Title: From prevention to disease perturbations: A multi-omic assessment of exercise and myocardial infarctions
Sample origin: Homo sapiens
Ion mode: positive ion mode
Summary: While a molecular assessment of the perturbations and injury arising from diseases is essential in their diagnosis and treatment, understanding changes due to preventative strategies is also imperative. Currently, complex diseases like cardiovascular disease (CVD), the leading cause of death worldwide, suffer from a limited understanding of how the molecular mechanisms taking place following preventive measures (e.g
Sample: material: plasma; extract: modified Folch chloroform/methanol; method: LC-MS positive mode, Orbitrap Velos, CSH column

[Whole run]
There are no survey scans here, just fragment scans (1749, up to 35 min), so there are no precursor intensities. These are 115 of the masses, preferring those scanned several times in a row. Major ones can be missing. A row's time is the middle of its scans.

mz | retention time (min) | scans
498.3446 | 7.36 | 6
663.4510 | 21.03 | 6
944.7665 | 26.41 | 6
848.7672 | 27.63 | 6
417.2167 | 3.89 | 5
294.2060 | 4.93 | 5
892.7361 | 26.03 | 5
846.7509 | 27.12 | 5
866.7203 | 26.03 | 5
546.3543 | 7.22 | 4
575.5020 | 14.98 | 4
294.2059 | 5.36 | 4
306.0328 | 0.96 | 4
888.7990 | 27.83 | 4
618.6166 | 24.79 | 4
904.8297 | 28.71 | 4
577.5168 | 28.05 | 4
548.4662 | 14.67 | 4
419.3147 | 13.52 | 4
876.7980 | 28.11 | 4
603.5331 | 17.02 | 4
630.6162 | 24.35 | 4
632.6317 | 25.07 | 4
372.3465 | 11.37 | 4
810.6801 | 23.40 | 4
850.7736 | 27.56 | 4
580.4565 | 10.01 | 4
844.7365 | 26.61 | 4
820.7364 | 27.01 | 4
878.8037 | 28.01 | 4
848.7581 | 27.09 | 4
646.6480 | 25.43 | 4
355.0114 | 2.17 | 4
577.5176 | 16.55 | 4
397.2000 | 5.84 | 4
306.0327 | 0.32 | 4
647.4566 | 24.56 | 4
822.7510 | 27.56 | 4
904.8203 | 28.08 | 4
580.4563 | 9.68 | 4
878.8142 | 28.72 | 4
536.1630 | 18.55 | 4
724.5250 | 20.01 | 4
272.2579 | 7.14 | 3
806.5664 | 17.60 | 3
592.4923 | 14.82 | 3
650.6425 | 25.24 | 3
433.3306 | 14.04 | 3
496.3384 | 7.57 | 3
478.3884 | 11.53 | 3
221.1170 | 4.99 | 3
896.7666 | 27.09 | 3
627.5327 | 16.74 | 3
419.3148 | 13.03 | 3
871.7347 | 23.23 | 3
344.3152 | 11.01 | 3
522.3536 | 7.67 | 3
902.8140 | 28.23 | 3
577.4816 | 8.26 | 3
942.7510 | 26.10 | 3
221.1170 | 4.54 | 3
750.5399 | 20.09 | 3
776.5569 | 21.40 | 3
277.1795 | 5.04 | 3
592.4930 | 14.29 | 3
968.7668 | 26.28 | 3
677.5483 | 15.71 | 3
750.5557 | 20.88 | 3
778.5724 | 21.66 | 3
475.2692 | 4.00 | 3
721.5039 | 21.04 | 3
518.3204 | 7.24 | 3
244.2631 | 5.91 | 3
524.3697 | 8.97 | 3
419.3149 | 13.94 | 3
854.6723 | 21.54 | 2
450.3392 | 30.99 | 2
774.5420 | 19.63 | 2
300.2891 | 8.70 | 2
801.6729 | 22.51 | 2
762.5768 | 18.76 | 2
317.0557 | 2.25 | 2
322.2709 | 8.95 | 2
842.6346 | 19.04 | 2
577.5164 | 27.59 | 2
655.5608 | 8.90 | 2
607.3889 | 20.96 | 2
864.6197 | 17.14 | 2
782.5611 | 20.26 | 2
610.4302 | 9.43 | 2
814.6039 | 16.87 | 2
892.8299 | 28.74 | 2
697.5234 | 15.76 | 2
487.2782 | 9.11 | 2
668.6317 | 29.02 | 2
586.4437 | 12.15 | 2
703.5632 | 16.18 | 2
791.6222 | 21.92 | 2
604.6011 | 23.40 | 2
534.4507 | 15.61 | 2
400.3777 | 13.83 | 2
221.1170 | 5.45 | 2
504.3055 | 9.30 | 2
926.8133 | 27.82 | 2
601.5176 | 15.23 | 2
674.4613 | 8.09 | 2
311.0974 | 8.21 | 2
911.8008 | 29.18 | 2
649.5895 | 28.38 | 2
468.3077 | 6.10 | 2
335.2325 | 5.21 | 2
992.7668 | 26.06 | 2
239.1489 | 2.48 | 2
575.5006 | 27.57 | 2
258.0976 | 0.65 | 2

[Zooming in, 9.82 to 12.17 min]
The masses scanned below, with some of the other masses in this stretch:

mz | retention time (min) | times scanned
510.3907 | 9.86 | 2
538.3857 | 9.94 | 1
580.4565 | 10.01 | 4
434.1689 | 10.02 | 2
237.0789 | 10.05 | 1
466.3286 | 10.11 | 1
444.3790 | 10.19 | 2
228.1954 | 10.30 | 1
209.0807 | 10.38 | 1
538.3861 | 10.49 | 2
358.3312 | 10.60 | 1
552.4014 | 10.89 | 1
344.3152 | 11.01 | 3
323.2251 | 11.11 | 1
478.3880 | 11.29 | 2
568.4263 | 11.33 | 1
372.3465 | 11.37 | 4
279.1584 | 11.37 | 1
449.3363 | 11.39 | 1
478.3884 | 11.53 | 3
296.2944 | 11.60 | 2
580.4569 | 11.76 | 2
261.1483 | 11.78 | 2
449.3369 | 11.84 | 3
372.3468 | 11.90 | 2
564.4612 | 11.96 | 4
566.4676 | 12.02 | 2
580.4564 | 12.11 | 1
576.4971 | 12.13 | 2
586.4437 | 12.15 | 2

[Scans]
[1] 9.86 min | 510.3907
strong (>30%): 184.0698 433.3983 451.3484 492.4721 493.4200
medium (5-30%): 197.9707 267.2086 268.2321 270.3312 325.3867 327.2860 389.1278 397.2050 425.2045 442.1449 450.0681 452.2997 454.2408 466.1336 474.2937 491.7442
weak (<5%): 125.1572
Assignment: Best ion formula, uncertain: C26H57NO6P+. Much of the strong signal is not assigned to this ion.

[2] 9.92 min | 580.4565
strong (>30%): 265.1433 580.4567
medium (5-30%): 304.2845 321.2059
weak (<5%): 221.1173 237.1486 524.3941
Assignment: Best ion formula, uncertain: C34H62NO6+. A better scan would help confirm this. Estimated probability 0.69.
Peak formulas, by exact mass: 221.1173 C13H17O3+ | 237.1486 C14H21O3+ | 265.1433 C15H21O4+ | 304.2845 C17H38NO3+ | 321.2059 C19H29O4+ | 580.4567 C34H62NO6+ (precursor)

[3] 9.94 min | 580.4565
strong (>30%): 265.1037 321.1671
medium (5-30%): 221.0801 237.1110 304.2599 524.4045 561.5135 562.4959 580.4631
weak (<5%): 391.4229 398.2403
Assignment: Best ion formula, uncertain: C34H62NO6+. A better scan would help confirm this.

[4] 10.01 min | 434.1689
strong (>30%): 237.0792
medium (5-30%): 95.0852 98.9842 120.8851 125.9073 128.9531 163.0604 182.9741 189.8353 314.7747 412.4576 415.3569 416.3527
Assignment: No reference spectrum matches. Formula: undetermined. Low-mass fragments fit 163.0604 C6H11O5+, 95.0852 C7H11+.

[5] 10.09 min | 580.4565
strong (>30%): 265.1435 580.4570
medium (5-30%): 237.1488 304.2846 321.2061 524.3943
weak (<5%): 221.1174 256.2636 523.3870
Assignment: Best ion formula, uncertain: C34H62NO6+. A better scan would help confirm this. Estimated probability 0.57.
Peak formulas, by exact mass: 221.1174 C13H17O3+ | 237.1488 C14H21O3+ | 265.1435 C15H21O4+ | 304.2846 C17H38NO3+ | 321.2061 C19H29O4+ | 524.3943 C30H54NO6+ | 580.4570 C34H62NO6+ (precursor)

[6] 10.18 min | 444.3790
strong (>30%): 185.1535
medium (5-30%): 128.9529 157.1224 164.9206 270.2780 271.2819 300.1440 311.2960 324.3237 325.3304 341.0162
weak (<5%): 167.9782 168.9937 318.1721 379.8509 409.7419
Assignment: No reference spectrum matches. Candidate ion formulas, none certain: C24H50N3O4+ 0.08. Low-mass fragments fit 157.1224 C9H17O2+.

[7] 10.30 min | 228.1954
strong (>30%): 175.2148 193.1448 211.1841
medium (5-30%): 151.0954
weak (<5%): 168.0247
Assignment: Best ion formula, uncertain: C13H26NO2+. A better scan would help confirm this. Much of the strong signal is not assigned to this ion.

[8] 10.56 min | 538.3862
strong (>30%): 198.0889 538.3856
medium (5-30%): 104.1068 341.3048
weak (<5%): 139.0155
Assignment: Ion C27H57NO7P+, likely [M+H]+ of C27H56NO7P; structure open. Estimated probability 0.87. Class: Glycerophospholipids.
Candidates, with the chance of each: CCCCCCCCCCCCCCCCOCC(COP(=O)([O-])OCCC[N+](C)(C)C)OC(C)=O as [M+H]+, p=7% | CCCCCCCCCCCCCCCCOCC(COP(=O)(OC)OCC[N+](C)(C)C)OC(C)=O as [M]+, p=4% | CCCCCCCCCCCCCCCCCC(=O)OCC(O)COP(=O)([O-])OCCC[N+](C)(C)C as [M+H]+, p=4% | not listed, p=85%
Peak formulas, by exact mass: 104.1068 C5H14NO+ | 198.0889 C6H17NO4P+ | 341.3048 C21H41O3+ | 538.3856 C27H57NO7P+ (precursor)

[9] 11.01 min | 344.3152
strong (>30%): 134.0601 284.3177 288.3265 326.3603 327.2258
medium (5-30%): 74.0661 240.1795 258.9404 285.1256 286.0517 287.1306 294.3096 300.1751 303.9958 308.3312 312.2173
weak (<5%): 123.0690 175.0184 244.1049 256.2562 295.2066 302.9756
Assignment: Best ion formula, uncertain: C20H42NO3+.

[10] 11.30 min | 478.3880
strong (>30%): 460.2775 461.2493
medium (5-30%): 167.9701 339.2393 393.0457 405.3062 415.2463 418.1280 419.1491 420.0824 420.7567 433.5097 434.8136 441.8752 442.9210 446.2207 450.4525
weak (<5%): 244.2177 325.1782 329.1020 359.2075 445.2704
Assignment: Best ion formula, uncertain: C29H52NO4+. Much of the strong signal is not assigned to this ion.

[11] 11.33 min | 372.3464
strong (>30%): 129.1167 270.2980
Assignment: Composition C22H46NO3+; not identified further. A better scan would help confirm this.

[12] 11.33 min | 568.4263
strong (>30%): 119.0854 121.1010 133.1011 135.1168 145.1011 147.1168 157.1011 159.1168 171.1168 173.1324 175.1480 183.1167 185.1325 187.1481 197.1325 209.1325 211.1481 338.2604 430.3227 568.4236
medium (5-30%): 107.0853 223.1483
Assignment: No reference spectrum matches. Candidate ion formulas, none certain: C36H59NO2P+ 0.20. Low-mass fragments fit 173.1324 C13H17+, 171.1168 C13H15+, 159.1168 C12H15+, 157.1011 C12H13+, 147.1168 C11H15+, 145.1011 C11H13+, 135.1168 C10H15+, 133.1011 C10H13+, 121.1010 C9H13+, 119.0854 C9H11+, 107.0853 C8H11+.

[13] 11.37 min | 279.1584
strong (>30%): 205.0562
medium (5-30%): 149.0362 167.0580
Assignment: Best ion formula, uncertain: C16H23O4+. Much of the strong signal is not assigned to this ion.

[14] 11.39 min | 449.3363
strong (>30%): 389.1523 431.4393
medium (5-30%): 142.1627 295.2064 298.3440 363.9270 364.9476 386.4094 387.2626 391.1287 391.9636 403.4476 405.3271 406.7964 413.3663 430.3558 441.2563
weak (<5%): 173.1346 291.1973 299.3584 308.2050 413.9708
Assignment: Best ion formula, uncertain: C26H45N2O4+. A better scan would help confirm this. Much of the strong signal is not assigned to this ion.

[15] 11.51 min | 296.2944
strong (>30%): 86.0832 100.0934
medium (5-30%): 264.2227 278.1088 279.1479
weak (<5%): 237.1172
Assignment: Best ion formula, uncertain: C19H38NO+. A better scan would help confirm this.

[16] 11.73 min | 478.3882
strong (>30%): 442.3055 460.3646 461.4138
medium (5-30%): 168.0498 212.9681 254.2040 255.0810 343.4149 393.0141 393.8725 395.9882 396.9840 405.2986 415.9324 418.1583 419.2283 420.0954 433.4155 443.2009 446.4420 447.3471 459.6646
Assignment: Best ion formula, uncertain: C29H52NO4+. A better scan would help confirm this. Much of the strong signal is not assigned to this ion.

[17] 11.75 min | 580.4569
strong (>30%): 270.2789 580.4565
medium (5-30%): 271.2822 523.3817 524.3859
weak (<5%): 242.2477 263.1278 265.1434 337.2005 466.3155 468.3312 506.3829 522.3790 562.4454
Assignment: Best ion formula, uncertain: C34H62NO6+. A better scan would help confirm this. Estimated probability 0.83.
Peak formulas, by exact mass: 242.2477 C15H32NO+ | 270.2789 C17H36NO+ | 337.2005 C19H29O5+ | 466.3155 C26H44NO6+ | 468.3312 C26H46NO6+ | 506.3829 C30H52NO5+ | 522.3790 C30H52NO6+ | 562.4454 C34H60NO5+ | 580.4565 C34H62NO6+ (precursor)

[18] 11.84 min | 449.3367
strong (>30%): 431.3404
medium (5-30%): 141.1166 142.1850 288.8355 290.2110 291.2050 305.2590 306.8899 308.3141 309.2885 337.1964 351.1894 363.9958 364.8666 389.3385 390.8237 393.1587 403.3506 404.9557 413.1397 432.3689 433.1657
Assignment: Best ion formula, uncertain: C26H45N2O4+. A better scan would help confirm this. Much of the strong signal is not assigned to this ion.

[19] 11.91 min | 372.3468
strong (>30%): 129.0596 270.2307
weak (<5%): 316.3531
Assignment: Best ion formula, uncertain: C22H46NO3+. A better scan would help confirm this. Much of the strong signal is not assigned to this ion.

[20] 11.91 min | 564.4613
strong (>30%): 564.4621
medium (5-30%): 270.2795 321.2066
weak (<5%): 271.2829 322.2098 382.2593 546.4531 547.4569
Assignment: Level 4: C34H61NO5 | [M+H]+.
Peak formulas, by exact mass: 270.2795 C17H36NO+ | 321.2066 C19H29O4+ | 382.2593 C21H36NO5+ | 546.4531 C34H60NO4+ | 564.4621 C34H62NO5+ (precursor)

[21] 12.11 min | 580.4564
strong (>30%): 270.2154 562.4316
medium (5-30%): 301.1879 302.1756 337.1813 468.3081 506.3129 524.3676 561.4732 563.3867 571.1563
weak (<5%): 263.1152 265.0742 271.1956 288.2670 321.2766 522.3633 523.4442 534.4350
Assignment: Best ion formula, uncertain: C34H62NO6+. A better scan would help confirm this. Much of the strong signal is not assigned to this ion.

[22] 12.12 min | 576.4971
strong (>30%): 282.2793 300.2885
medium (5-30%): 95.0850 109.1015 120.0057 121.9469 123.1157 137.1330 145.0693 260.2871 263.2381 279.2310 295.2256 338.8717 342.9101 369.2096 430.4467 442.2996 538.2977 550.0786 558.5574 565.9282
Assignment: Composition C36H66NO4+; not identified further. Estimated probability 0.93.
Peak formulas, by exact mass: 95.0850 C7H11+ | 109.1015 C8H13+ | 137.1330 C10H17+ | 279.2310 C18H31O2+ | 282.2793 C18H36NO+ | 295.2256 C18H31O3+ | 300.2885 C18H38NO2+

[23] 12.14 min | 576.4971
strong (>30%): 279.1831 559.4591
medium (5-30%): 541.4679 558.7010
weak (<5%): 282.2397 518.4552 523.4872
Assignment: Best ion formula, uncertain: C36H66NO4+. A better scan would help confirm this.

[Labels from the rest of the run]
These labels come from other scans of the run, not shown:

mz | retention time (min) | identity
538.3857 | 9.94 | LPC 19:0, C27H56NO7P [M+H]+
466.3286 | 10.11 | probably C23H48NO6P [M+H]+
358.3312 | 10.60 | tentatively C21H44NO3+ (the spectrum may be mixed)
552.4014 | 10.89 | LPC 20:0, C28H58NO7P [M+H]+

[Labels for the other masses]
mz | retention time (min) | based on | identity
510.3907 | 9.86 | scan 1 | tentatively C26H57NO6P+ (the spectrum may be mixed)
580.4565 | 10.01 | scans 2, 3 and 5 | tentatively C34H62NO6+
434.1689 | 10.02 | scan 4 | no label
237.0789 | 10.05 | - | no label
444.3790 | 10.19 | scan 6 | no label
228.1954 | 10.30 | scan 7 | tentatively C13H26NO2+ (the spectrum may be mixed)
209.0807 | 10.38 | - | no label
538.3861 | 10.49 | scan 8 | probably C27H56NO7P [M+H]+
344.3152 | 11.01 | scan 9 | tentatively C20H42NO3+
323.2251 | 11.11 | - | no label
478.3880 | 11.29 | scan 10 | tentatively C29H52NO4+ (the spectrum may be mixed)
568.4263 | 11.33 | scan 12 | no label
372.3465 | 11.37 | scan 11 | probably C22H46NO3+
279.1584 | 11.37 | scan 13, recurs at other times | tentatively C16H23O4+ (the spectrum may be mixed) (perhaps background, or a peak's tail)
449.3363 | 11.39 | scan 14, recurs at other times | tentatively C26H45N2O4+ (the spectrum may be mixed) (perhaps background, or a peak's tail)
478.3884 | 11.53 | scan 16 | tentatively C29H52NO4+ (the spectrum may be mixed)
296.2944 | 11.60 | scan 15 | tentatively C19H38NO+
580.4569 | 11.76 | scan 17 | tentatively C34H62NO6+
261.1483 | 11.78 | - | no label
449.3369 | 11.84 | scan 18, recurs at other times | tentatively C26H45N2O4+ (the spectrum may be mixed) (perhaps background, or a peak's tail)
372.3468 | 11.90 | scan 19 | tentatively C22H46NO3+ (the spectrum may be mixed)
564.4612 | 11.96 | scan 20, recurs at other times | probably C34H61NO5 [M+H]+ (perhaps background, or a peak's tail)
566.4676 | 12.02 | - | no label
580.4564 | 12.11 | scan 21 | tentatively C34H62NO6+ (the spectrum may be mixed)
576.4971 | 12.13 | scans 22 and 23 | C36H66NO4+
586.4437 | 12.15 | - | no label